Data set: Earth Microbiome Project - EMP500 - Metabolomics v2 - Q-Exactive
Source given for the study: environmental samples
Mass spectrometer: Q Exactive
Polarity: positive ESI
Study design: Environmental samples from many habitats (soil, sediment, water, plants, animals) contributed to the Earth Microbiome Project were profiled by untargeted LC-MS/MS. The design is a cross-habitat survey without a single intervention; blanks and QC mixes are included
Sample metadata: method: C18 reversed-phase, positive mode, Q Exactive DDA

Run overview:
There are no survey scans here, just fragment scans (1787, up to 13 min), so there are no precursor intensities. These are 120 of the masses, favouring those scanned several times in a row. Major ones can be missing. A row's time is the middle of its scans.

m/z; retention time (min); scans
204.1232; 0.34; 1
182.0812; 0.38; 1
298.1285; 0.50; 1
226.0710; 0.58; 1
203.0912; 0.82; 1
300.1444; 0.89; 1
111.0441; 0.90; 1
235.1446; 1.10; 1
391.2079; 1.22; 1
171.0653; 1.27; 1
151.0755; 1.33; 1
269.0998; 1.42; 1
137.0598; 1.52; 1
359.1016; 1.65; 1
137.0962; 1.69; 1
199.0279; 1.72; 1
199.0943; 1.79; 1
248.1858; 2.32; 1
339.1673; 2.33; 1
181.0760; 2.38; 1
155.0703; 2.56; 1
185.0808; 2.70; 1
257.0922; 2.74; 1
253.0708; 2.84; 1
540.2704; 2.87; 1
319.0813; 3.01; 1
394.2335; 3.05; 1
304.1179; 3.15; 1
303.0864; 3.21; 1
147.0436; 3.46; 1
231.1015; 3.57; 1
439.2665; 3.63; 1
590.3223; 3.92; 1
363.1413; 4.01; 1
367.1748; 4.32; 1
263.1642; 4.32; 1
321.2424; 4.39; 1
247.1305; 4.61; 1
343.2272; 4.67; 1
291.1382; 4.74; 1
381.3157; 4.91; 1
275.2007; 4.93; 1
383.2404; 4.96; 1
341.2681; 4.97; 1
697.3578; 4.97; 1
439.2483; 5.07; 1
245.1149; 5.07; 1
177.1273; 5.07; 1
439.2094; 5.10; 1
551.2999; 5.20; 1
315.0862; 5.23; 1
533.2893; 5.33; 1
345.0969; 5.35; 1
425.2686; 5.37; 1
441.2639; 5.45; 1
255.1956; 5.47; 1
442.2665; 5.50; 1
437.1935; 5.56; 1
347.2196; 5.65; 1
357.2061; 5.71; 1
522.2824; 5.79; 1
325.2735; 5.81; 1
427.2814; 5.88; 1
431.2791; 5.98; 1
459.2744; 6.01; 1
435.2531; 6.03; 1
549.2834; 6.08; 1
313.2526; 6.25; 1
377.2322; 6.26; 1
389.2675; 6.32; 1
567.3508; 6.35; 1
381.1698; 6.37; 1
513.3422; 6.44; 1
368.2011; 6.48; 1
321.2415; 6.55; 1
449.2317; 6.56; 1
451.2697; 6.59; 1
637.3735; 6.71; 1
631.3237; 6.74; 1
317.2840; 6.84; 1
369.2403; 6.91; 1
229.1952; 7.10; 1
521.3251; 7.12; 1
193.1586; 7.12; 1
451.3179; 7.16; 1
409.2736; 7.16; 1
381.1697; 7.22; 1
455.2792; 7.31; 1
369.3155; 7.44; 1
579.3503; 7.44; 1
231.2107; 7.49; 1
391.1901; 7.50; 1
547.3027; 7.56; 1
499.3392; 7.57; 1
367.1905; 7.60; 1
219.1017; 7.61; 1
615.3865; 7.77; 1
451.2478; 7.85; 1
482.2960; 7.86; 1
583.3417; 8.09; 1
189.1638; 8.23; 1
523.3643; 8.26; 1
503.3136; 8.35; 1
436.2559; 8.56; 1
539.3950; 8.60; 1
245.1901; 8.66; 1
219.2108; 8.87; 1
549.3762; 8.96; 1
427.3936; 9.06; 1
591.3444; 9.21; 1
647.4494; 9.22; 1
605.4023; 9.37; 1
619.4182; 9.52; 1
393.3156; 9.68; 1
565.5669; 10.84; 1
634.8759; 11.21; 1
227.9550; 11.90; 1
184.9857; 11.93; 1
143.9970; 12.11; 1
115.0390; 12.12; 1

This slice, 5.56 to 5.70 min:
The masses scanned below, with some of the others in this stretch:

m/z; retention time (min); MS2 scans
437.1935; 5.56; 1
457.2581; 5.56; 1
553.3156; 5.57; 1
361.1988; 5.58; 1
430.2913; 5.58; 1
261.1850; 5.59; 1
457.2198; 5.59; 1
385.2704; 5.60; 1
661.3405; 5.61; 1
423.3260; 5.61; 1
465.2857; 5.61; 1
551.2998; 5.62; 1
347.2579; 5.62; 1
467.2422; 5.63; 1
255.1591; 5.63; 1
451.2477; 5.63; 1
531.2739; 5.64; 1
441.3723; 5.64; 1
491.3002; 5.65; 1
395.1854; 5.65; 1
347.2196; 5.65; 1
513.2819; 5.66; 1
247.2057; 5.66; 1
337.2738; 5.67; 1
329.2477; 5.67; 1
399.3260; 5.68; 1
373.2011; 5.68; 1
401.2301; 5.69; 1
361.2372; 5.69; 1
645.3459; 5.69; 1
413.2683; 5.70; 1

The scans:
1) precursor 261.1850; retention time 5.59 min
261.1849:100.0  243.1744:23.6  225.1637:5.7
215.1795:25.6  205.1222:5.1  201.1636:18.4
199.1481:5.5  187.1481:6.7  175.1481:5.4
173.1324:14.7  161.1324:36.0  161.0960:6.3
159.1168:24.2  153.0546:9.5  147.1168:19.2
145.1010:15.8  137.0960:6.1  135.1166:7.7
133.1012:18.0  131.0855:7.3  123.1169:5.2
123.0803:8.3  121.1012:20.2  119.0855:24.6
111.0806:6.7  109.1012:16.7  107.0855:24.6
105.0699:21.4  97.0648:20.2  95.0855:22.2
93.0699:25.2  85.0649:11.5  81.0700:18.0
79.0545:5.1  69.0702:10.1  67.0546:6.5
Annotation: The ion is C17H25O2+. Estimated probability 1.00.
Peaks:
- 67.0546 C5H7+
- 69.0702 C5H9+
- 79.0545 C6H7+
- 81.0700 C6H9+
- 85.0649 C5H9O+
- 93.0699 C7H9+
- 95.0855 C7H11+
- 97.0648 C6H9O+
- 105.0699 C8H9+
- 107.0855 C8H11+
- 109.1012 C8H13+
- 111.0806 C7H11O+
- 119.0855 C9H11+
- 123.0803 C8H11O+
- 123.1169 C9H15+
- 131.0855 C10H11+
- 137.0960 C9H13O+
- 145.1010 C11H13+
- 147.1168 C11H15+
- 159.1168 C12H15+
- 161.0960 C11H13O+
- 161.1324 C12H17+
- 173.1324 C13H17+ loss of C4H8O2
- 175.1481 C13H19+ loss of C4H6O2
- 187.1481 C14H19+ loss of C3H6O2
- 199.1481 C15H19+ loss of C2H6O2
- 201.1636 C15H21+ loss of C2H4O2
- 205.1222 C13H17O2+ loss of C4H8
- 215.1795 C16H23+ loss of CH2O2
- 225.1637 C17H21+ loss of 2 H2O
- 243.1744 C17H23O+ loss of H2O
- 261.1849 C17H25O2+ (precursor)
Candidates for C17H24O2 [M+H]+, with the chance of each:
- C=C1CCCC2(C)CC3OC(=O)C4(CC4C)C3CC12 14%
- C=C1CCCC2(C)CC3OC(=O)C(=CCC)C3CC12 3%
- C=C1CCC2C(C)C(=O)OC2C2(C)C(=C)CCC12C 3%
- something else 80%

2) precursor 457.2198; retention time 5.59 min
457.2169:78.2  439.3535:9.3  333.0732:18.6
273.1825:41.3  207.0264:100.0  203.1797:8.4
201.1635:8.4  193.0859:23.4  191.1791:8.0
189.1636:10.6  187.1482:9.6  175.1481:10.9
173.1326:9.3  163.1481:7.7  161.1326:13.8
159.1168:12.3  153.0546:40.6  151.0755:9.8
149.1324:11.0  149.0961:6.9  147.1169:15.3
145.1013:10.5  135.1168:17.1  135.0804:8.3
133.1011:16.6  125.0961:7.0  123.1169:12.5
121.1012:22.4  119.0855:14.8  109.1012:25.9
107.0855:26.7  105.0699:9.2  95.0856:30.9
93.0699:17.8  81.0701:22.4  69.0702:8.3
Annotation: Fragments with one fitting formula: 173.1326 C13H17+, 163.1481 C12H19+, 161.1326 C12H17+, 159.1168 C12H15+, 153.0546 C8H9O3+, 151.0755 C9H11O2+, 149.1324 C11H17+, 149.0961 C10H13O+, 147.1169 C11H15+, 145.1013 C11H13+, 135.0804 C9H11O+, 125.0961 C8H13O+, 123.1169 C9H15+, 119.0855 C9H11+, 109.1012 C8H13+, 107.0855 C8H11+, 105.0699 C8H9+, 95.0856 C7H11+, 93.0699 C7H9+, 81.0701 C6H9+, 69.0702 C5H9+. Candidate ion formulas, none certain: C24H34NaO7+, score 0.26. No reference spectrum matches.

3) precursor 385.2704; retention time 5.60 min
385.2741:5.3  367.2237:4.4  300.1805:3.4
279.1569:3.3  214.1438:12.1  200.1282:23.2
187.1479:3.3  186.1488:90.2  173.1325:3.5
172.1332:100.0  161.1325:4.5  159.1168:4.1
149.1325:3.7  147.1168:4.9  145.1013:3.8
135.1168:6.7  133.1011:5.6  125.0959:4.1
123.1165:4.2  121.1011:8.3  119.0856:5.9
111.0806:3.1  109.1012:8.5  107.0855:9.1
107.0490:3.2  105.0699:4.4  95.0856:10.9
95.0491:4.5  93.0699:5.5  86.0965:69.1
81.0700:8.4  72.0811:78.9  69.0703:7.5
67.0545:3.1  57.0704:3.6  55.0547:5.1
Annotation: Ion formula probably C20H37N2O5+. Estimated probability 0.77.
Peaks:
- 55.0547 C4H7+
- 69.0703 C5H9+
- 72.0811 C4H10N+
- 81.0700 C6H9+
- 86.0965 C5H12N+
- 93.0699 C7H9+
- 95.0491 C6H7O+
- 95.0856 C7H11+
- 105.0699 C8H9+
- 107.0855 C8H11+
- 109.1012 C8H13+
- 119.0856 C9H11+
- 123.1165 C9H15+
- 125.0959 C8H13O+
- 147.1168 C11H15+
- 159.1168 C12H15+
- 161.1325 C12H17+
- 172.1332 C9H18NO2+
- 186.1488 C10H20NO2+
- 200.1282 C10H18NO3+
- 214.1438 C11H20NO3+
- 385.2741 C20H37N2O5+ (precursor)

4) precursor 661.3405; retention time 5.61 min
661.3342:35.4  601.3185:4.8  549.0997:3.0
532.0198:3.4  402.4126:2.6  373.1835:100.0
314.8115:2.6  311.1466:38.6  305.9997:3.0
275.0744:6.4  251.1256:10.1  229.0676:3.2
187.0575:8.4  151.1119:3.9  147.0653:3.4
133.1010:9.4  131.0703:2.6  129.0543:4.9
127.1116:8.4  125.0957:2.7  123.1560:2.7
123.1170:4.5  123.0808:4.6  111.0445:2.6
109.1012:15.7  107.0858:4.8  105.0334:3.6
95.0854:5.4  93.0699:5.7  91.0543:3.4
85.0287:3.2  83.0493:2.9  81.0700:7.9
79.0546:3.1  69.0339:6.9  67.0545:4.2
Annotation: Fragments with one fitting formula: 127.1116 C8H15O+, 109.1012 C8H13+, 95.0854 C7H11+, 93.0699 C7H9+, 81.0700 C6H9+, 69.0339 C4H5O+. Candidate ion formulas, none certain: C30H54NaO14+, score 0.38. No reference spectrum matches.

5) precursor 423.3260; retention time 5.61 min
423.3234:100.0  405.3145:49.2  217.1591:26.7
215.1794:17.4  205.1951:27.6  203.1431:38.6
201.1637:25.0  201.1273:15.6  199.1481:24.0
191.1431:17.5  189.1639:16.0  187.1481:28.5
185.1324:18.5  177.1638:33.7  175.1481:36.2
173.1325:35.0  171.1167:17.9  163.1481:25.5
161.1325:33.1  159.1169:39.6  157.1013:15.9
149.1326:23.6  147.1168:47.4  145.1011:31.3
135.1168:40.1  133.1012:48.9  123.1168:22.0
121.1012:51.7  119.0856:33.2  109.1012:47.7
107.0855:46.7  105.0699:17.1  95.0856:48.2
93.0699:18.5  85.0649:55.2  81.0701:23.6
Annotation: The ion is C29H43O2+. Estimated probability 0.97.
Peaks:
- 81.0701 C6H9+
- 85.0649 C5H9O+
- 93.0699 C7H9+
- 95.0856 C7H11+
- 105.0699 C8H9+
- 107.0855 C8H11+
- 109.1012 C8H13+
- 119.0856 C9H11+
- 123.1168 C9H15+
- 145.1011 C11H13+
- 147.1168 C11H15+
- 149.1326 C11H17+
- 157.1013 C12H13+
- 159.1169 C12H15+
- 161.1325 C12H17+
- 163.1481 C12H19+
- 171.1167 C13H15+
- 173.1325 C13H17+
- 175.1481 C13H19+
- 177.1638 C13H21+
- 185.1324 C14H17+
- 187.1481 C14H19+
- 189.1639 C14H21+
- 191.1431 C13H19O+
- 199.1481 C15H19+
- 201.1273 C14H17O+
- 201.1637 C15H21+
- 203.1431 C14H19O+
- 205.1951 C15H25+
- 215.1794 C16H23+
- 217.1591 C15H21O+
- 405.3145 C29H41O+ loss of H2O
- 423.3234 C29H43O2+ (precursor)

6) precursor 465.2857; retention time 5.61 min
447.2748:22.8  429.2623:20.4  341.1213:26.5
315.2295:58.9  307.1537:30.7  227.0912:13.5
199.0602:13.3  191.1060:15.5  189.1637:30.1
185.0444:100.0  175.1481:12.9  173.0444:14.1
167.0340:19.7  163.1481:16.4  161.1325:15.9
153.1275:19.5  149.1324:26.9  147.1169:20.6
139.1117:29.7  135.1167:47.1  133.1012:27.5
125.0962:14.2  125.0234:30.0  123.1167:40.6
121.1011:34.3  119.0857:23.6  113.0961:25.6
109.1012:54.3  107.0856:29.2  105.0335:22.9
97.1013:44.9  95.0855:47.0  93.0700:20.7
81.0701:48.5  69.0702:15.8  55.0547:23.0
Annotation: The ion is C26H41O7+. Estimated probability 0.99.
Peaks:
- 55.0547 C4H7+
- 69.0702 C5H9+
- 81.0701 C6H9+
- 93.0700 C7H9+
- 95.0855 C7H11+
- 97.1013 C7H13+
- 105.0335 C7H5O+
- 107.0856 C8H11+
- 109.1012 C8H13+
- 113.0961 C7H13O+
- 119.0857 C9H11+
- 123.1167 C9H15+
- 125.0234 C6H5O3+
- 125.0962 C8H13O+
- 139.1117 C9H15O+
- 147.1169 C11H15+
- 149.1324 C11H17+
- 153.1275 C10H17O+
- 161.1325 C12H17+
- 163.1481 C12H19+
- 167.0340 C8H7O4+
- 173.0444 C7H9O5+
- 175.1481 C13H19+
- 185.0444 C8H9O5+
- 189.1637 C14H21+
- 191.1060 C12H15O2+
- 199.0602 C9H11O5+
- 227.0912 C11H15O5+
- 307.1537 C17H23O5+
- 429.2623 C26H37O5+ loss of 2 H2O
- 447.2748 C26H39O6+ loss of H2O

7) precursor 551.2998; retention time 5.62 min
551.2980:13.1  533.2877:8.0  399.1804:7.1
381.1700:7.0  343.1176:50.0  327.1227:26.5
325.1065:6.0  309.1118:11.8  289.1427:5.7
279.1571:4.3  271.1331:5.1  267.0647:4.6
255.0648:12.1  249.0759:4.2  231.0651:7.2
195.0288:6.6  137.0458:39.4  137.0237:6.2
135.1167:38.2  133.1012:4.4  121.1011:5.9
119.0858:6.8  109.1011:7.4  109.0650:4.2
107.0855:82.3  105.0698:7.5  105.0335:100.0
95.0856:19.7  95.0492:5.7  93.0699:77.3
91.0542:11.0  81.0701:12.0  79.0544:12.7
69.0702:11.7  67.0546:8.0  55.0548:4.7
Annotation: Ion C33H43O7+, likely [M+H]+ of C33H42O7; structure open. Estimated probability 0.71.
Peaks:
- 55.0548 C4H7+
- 67.0546 C5H7+
- 69.0702 C5H9+
- 79.0544 C6H7+
- 81.0701 C6H9+
- 91.0542 C7H7+
- 93.0699 C7H9+
- 95.0492 C6H7O+
- 95.0856 C7H11+
- 105.0335 C7H5O+
- 105.0698 C8H9+
- 107.0855 C8H11+
- 109.0650 C7H9O+
- 109.1011 C8H13+
- 119.0858 C9H11+
- 137.0237 C7H5O3+
- 195.0288 C9H7O5+
- 231.0651 C13H11O4+
- 249.0759 C13H13O5+
- 255.0648 C15H11O4+
- 267.0647 C16H11O4+
- 271.1331 C17H19O3+
- 289.1427 C17H21O4+
- 309.1118 C19H17O4+
- 325.1065 C19H17O5+
- 327.1227 C19H19O5+
- 343.1176 C19H19O6+
- 381.1700 C23H25O5+
- 399.1804 C23H27O6+
- 551.2980 C33H43O7+ (precursor)

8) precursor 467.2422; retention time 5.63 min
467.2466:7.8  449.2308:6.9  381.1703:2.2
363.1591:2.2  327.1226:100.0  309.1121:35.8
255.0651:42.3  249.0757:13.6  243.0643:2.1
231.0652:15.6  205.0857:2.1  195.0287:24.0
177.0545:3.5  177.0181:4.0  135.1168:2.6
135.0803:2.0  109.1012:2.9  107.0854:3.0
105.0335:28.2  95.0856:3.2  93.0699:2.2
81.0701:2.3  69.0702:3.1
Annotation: The ion is C28H35O6+. Estimated probability 1.00.
Peaks:
- 105.0335 C7H5O+
- 195.0287 C9H7O5+
- 231.0652 C13H11O4+
- 249.0757 C13H13O5+
- 255.0651 C15H11O4+
- 309.1121 C19H17O4+
- 327.1226 C19H19O5+
- 467.2466 C28H35O6+ (precursor)

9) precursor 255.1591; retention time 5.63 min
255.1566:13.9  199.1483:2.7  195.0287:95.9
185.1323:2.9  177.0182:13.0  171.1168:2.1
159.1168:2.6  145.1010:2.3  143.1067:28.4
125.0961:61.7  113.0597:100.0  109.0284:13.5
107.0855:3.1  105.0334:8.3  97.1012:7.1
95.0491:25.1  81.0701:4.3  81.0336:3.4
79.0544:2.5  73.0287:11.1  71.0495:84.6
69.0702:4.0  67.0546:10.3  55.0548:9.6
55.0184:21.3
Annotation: The ion is C14H23O4+. Estimated probability 0.98.
Peaks:
- 55.0184 C3H3O+
- 55.0548 C4H7+
- 67.0546 C5H7+
- 71.0495 C4H7O+
- 73.0287 C3H5O2+
- 81.0701 C6H9+
- 95.0491 C6H7O+
- 97.1012 C7H13+
- 105.0334 C7H5O+
- 109.0284 C6H5O2+
- 113.0597 C6H9O2+
- 125.0961 C8H13O+
- 143.1067 C8H15O2+
- 255.1566 C14H23O4+ (precursor)

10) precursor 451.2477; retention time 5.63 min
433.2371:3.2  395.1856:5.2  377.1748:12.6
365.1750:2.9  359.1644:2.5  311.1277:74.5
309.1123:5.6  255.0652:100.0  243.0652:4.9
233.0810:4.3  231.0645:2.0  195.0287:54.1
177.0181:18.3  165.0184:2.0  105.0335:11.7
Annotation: The ion is C28H35O5+. Estimated probability 0.99. Likely class: Benzene and substituted derivatives.
Peaks:
- 105.0335 C7H5O+
- 177.0181 C9H5O4+
- 195.0287 C9H7O5+
- 233.0810 C13H13O4+
- 243.0652 C14H11O4+
- 255.0652 C15H11O4+
- 309.1123 C19H17O4+
- 311.1277 C19H19O4+
- 377.1748 C24H25O4+ loss of C4H10O
- 395.1856 C24H27O5+ loss of C4H8

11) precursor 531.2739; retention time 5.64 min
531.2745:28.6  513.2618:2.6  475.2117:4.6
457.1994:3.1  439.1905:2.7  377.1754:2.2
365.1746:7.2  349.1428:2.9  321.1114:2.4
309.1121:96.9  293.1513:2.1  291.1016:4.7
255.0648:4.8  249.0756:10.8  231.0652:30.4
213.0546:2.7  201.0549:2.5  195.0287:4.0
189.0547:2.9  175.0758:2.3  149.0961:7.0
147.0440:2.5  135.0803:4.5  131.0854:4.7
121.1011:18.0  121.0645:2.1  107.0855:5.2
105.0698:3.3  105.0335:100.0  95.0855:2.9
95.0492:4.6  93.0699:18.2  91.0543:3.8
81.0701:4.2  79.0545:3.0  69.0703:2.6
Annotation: Candidate ion formulas, none certain: C33H39O6+, score 0.85; C25H43N2O8S+, score 0.14. If C33H39O6+: fragment formulas: 475.2117 C29H31O6+, 365.1746 C23H25O4+, 309.1121 C19H17O4+, 291.1016 C19H15O3+, 255.0648 C15H11O4+, 249.0756 C13H13O5+, 231.0652 C13H11O4+, 195.0287 C9H7O5+, 149.0961 C10H13O+, 135.0803 C9H11O+, 131.0854 C10H11+, 107.0855 C8H11+, 105.0335 C7H5O+, 95.0492 C6H7O+, 93.0699 C7H9+, 81.0701 C6H9+. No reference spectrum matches.

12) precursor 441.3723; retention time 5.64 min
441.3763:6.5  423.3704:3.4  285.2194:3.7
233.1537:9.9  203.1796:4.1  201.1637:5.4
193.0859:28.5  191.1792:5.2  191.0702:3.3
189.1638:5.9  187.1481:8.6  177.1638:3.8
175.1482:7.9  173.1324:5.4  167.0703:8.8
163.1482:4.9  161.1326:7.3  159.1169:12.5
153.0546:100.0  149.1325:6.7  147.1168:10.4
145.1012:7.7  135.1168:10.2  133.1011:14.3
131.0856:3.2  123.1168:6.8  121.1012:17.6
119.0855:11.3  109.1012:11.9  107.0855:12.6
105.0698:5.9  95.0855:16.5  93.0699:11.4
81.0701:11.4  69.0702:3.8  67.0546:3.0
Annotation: The ion is C30H49O2+. Estimated probability 1.00. Likely class: Prenol lipids.
Peaks:
- 81.0701 C6H9+
- 93.0699 C7H9+
- 95.0855 C7H11+
- 105.0698 C8H9+
- 107.0855 C8H11+
- 109.1012 C8H13+
- 119.0855 C9H11+
- 123.1168 C9H15+
- 145.1012 C11H13+
- 147.1168 C11H15+
- 149.1325 C11H17+
- 159.1169 C12H15+
- 161.1326 C12H17+
- 163.1482 C12H19+
- 173.1324 C13H17+
- 175.1482 C13H19+
- 187.1481 C14H19+
- 189.1638 C14H21+
- 191.1792 C14H23+
- 201.1637 C15H21+
- 203.1796 C15H23+
- 233.1537 C15H21O2+
- 441.3763 C30H49O2+ (precursor)
Candidates for C30H48O2 [M+H]+, with the chance of each:
- allobetulone, CC1(C)CCC23CCC4(C)C(CCC5C6(C)CCC(=O)C(C)(C)C6CCC54C)C2C1OC3 8%
- Betulinaldehyde, C=C(C)C1CCC2(C=O)CCC3(C)C(CCC4C5(C)CCC(O)C(C)(C)C5CCC43C)C12 4%
- CC1(C)CCC23CCC4(C)C(CCC5C6(C)C(=O)CCC(C)(C)C6CCC54C)C2C1OC3 4%
- C=C(C=O)C1CCC2(C)CCC3(C)C(CCC4C5(C)CCC(O)C(C)(C)C5CCC43C)C12 3%
- something else 81%

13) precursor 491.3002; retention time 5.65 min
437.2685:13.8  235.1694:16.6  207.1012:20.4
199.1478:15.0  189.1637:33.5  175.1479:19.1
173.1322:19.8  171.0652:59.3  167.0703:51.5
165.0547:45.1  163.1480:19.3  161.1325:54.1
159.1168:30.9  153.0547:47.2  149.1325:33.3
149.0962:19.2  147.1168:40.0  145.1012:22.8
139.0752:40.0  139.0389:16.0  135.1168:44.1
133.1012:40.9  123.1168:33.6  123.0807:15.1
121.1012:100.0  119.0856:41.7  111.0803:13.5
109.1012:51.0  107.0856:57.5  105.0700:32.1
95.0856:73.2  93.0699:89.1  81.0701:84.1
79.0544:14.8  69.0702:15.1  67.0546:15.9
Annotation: Ion formula probably C28H43O7+. Estimated probability 0.89.
Peaks:
- 67.0546 C5H7+
- 69.0702 C5H9+
- 79.0544 C6H7+
- 81.0701 C6H9+
- 93.0699 C7H9+
- 95.0856 C7H11+
- 105.0700 C8H9+
- 107.0856 C8H11+
- 109.1012 C8H13+
- 111.0803 C7H11O+
- 119.0856 C9H11+
- 123.0807 C8H11O+
- 123.1168 C9H15+
- 139.0389 C7H7O3+
- 139.0752 C8H11O2+
- 145.1012 C11H13+
- 147.1168 C11H15+
- 149.0962 C10H13O+
- 149.1325 C11H17+
- 153.0547 C8H9O3+
- 159.1168 C12H15+
- 161.1325 C12H17+
- 163.1480 C12H19+
- 165.0547 C9H9O3+
- 167.0703 C9H11O3+
- 171.0652 C8H11O4+
- 173.1322 C13H17+
- 175.1479 C13H19+
- 189.1637 C14H21+
- 199.1478 C15H19+
- 207.1012 C12H15O3+
- 235.1694 C15H23O2+
- 437.2685 C28H37O4+ loss of 3 H2O
Candidates for C28H42O7 [M+H]+, with the chance of each:
- CC(CCC(=O)O)C1CCC2C3C(OC(=O)CCC(=O)O)CC4CC(=O)CCC4(C)C3CCC12C 15%
- something else 85%

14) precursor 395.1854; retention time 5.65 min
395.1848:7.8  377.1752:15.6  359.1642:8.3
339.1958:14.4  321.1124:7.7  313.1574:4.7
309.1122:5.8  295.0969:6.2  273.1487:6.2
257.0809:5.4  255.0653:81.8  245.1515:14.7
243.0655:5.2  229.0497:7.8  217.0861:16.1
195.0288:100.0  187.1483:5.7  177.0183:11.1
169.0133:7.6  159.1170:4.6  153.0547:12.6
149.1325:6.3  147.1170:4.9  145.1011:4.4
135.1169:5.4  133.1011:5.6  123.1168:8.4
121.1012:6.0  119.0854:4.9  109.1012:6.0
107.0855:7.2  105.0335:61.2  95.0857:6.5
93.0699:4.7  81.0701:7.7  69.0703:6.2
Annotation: The ion is C24H27O5+. Estimated probability 0.91.
Peaks:
- 69.0703 C5H9+
- 81.0701 C6H9+
- 93.0699 C7H9+
- 95.0857 C7H11+
- 105.0335 C7H5O+
- 107.0855 C8H11+
- 109.1012 C8H13+
- 119.0854 C9H11+
- 123.1168 C9H15+
- 145.1011 C11H13+
- 147.1170 C11H15+
- 149.1325 C11H17+
- 153.0547 C8H9O3+
- 159.1170 C12H15+
- 169.0133 C7H5O5+
- 177.0183 C9H5O4+
- 187.1483 C14H19+
- 195.0288 C9H7O5+
- 217.0861 C13H13O3+
- 229.0497 C13H9O4+
- 243.0655 C14H11O4+
- 255.0653 C15H11O4+
- 257.0809 C15H13O4+
- 273.1487 C17H21O3+
- 295.0969 C18H15O4+
- 309.1122 C19H17O4+ loss of C5H10O
- 321.1124 C20H17O4+ loss of C4H10O
- 339.1958 C22H27O3+ loss of C2O2
- 359.1642 C24H23O3+ loss of 2 H2O
- 377.1752 C24H25O4+ loss of H2O
- 395.1848 C24H27O5+ (precursor)

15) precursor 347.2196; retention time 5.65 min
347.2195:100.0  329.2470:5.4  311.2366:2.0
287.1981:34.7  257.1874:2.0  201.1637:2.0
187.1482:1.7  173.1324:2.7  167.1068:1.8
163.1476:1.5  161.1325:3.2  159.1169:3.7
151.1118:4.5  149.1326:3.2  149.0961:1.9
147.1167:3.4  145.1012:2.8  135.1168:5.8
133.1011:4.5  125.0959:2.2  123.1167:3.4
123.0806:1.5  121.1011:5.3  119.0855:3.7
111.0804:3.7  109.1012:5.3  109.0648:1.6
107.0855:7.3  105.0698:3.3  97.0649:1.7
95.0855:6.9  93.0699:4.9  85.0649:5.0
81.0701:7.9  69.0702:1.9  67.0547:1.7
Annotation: Ion formula probably C19H32NaO4+. Another ion of the same compound would help confirm this. Estimated probability 0.89.
Peaks:
- 67.0547 C5H7+
- 69.0702 C5H9+
- 81.0701 C6H9+
- 85.0649 C5H9O+
- 93.0699 C7H9+
- 95.0855 C7H11+
- 97.0649 C6H9O+
- 105.0698 C8H9+
- 107.0855 C8H11+
- 109.0648 C7H9O+
- 109.1012 C8H13+
- 111.0804 C7H11O+
- 119.0855 C9H11+
- 123.0806 C8H11O+
- 123.1167 C9H15+
- 125.0959 C8H13O+
- 145.1012 C11H13+
- 147.1167 C11H15+
- 149.0961 C10H13O+
- 149.1326 C11H17+
- 151.1118 C10H15O+
- 159.1169 C12H15+
- 161.1325 C12H17+
- 163.1476 C12H19+
- 167.1068 C10H15O2+
- 173.1324 C13H17+
- 187.1482 C14H19+
- 201.1637 C15H21+
- 257.1874 C16H26NaO+ loss of C3H6O3
- 287.1981 C17H28NaO2+ loss of C2H4O2
- 347.2195 C19H32NaO4+ (precursor)

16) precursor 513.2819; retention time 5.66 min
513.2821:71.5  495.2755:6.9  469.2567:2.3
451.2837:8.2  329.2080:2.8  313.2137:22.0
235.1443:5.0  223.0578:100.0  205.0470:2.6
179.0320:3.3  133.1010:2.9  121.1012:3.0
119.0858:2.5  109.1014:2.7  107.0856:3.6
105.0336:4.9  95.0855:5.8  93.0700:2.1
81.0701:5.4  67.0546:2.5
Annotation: Ion formula probably C28H42NaO7+. Estimated probability 0.57.
Peaks:
- 81.0701 C6H9+
- 95.0855 C7H11+
- 105.0336 C7H5O+
- 223.0578 C9H12NaO5+
- 313.2137 C19H30NaO2+
- 513.2821 C28H42NaO7+ (precursor)

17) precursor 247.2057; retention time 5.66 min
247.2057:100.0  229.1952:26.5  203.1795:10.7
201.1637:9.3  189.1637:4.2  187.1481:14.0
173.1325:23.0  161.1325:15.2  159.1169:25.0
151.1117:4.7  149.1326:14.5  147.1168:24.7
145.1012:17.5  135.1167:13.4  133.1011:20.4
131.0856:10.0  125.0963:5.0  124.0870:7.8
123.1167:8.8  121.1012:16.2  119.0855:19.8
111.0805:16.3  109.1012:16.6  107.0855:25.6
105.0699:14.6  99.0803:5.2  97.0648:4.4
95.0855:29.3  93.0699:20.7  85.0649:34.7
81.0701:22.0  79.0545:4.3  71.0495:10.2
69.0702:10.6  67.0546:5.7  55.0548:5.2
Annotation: The ion is C17H27O+. Estimated probability 1.00.
Peaks:
- 55.0548 C4H7+
- 67.0546 C5H7+
- 69.0702 C5H9+
- 71.0495 C4H7O+
- 79.0545 C6H7+
- 81.0701 C6H9+
- 85.0649 C5H9O+
- 93.0699 C7H9+
- 95.0855 C7H11+
- 97.0648 C6H9O+
- 99.0803 C6H11O+
- 105.0699 C8H9+
- 107.0855 C8H11+
- 109.1012 C8H13+
- 111.0805 C7H11O+
- 119.0855 C9H11+
- 123.1167 C9H15+
- 125.0963 C8H13O+
- 131.0856 C10H11+
- 145.1012 C11H13+
- 147.1168 C11H15+
- 149.1326 C11H17+ loss of C6H10O
- 151.1117 C10H15O+ loss of C7H12
- 159.1169 C12H15+ loss of C5H12O
- 161.1325 C12H17+ loss of C5H10O
- 173.1325 C13H17+ loss of C4H10O
- 187.1481 C14H19+ loss of C3H8O
- 189.1637 C14H21+ loss of C3H6O
- 201.1637 C15H21+ loss of C2H6O
- 203.1795 C15H23+ loss of C2H4O
- 229.1952 C17H25+ loss of H2O
- 247.2057 C17H27O+ (precursor)
Candidates for C17H26O [M+H]+, with the chance of each:
- CC(=O)CC1(C)C2CC3(CC=C2C)C(C)CCC13 13%
- CCC=CCC=CCC=CCC=CCCC(C)=O (in silico) 3%
- something else 84%

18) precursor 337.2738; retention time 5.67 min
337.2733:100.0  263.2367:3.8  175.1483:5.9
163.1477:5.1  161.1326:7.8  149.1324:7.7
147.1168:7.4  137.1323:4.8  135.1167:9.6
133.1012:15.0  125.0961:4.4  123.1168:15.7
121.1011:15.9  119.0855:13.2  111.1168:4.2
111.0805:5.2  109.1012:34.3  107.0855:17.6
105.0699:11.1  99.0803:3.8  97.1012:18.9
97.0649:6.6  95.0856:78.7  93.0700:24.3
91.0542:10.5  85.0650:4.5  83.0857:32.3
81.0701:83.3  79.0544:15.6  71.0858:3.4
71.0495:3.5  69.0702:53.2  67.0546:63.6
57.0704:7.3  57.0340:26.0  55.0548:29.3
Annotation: The ion is C21H37O3+. Estimated probability 1.00.
Peaks:
- 55.0548 C4H7+
- 57.0340 C3H5O+
- 57.0704 C4H9+
- 67.0546 C5H7+
- 69.0702 C5H9+
- 71.0495 C4H7O+
- 71.0858 C5H11+
- 79.0544 C6H7+
- 81.0701 C6H9+
- 83.0857 C6H11+
- 85.0650 C5H9O+
- 91.0542 C7H7+
- 93.0700 C7H9+
- 95.0856 C7H11+
- 97.0649 C6H9O+
- 97.1012 C7H13+
- 99.0803 C6H11O+
- 105.0699 C8H9+
- 107.0855 C8H11+
- 109.1012 C8H13+
- 111.0805 C7H11O+
- 111.1168 C8H15+
- 119.0855 C9H11+
- 123.1168 C9H15+
- 125.0961 C8H13O+
- 137.1323 C10H17+
- 147.1168 C11H15+
- 149.1324 C11H17+
- 161.1326 C12H17+
- 163.1477 C12H19+
- 175.1483 C13H19+
- 263.2367 C18H31O+ loss of C3H6O2
- 337.2733 C21H37O3+ (precursor)

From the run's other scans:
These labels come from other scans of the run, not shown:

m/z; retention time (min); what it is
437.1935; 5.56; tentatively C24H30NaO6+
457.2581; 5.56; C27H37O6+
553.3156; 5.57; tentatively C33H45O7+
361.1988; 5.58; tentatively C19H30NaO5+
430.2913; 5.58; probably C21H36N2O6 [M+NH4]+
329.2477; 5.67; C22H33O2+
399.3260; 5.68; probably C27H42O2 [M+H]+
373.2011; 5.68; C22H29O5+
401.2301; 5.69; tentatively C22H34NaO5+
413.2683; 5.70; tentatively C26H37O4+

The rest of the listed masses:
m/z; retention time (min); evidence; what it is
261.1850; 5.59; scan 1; C17H25O2+
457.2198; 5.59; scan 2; no label
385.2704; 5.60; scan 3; tentatively C20H37N2O5+
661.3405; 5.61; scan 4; no label
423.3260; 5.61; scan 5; C29H43O2+
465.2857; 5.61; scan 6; C26H41O7+
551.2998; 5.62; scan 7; probably C33H42O7 [M+H]+
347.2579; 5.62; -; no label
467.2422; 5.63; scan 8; C28H35O6+
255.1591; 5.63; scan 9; C14H23O4+
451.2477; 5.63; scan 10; C28H35O5+
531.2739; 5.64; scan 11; no label
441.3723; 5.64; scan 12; C30H49O2+
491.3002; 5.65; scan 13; tentatively C28H43O7+
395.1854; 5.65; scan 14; C24H27O5+
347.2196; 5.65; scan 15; tentatively C19H32NaO4+
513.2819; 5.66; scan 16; tentatively C28H42NaO7+
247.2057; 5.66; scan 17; C17H27O+
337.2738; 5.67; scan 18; C21H37O3+
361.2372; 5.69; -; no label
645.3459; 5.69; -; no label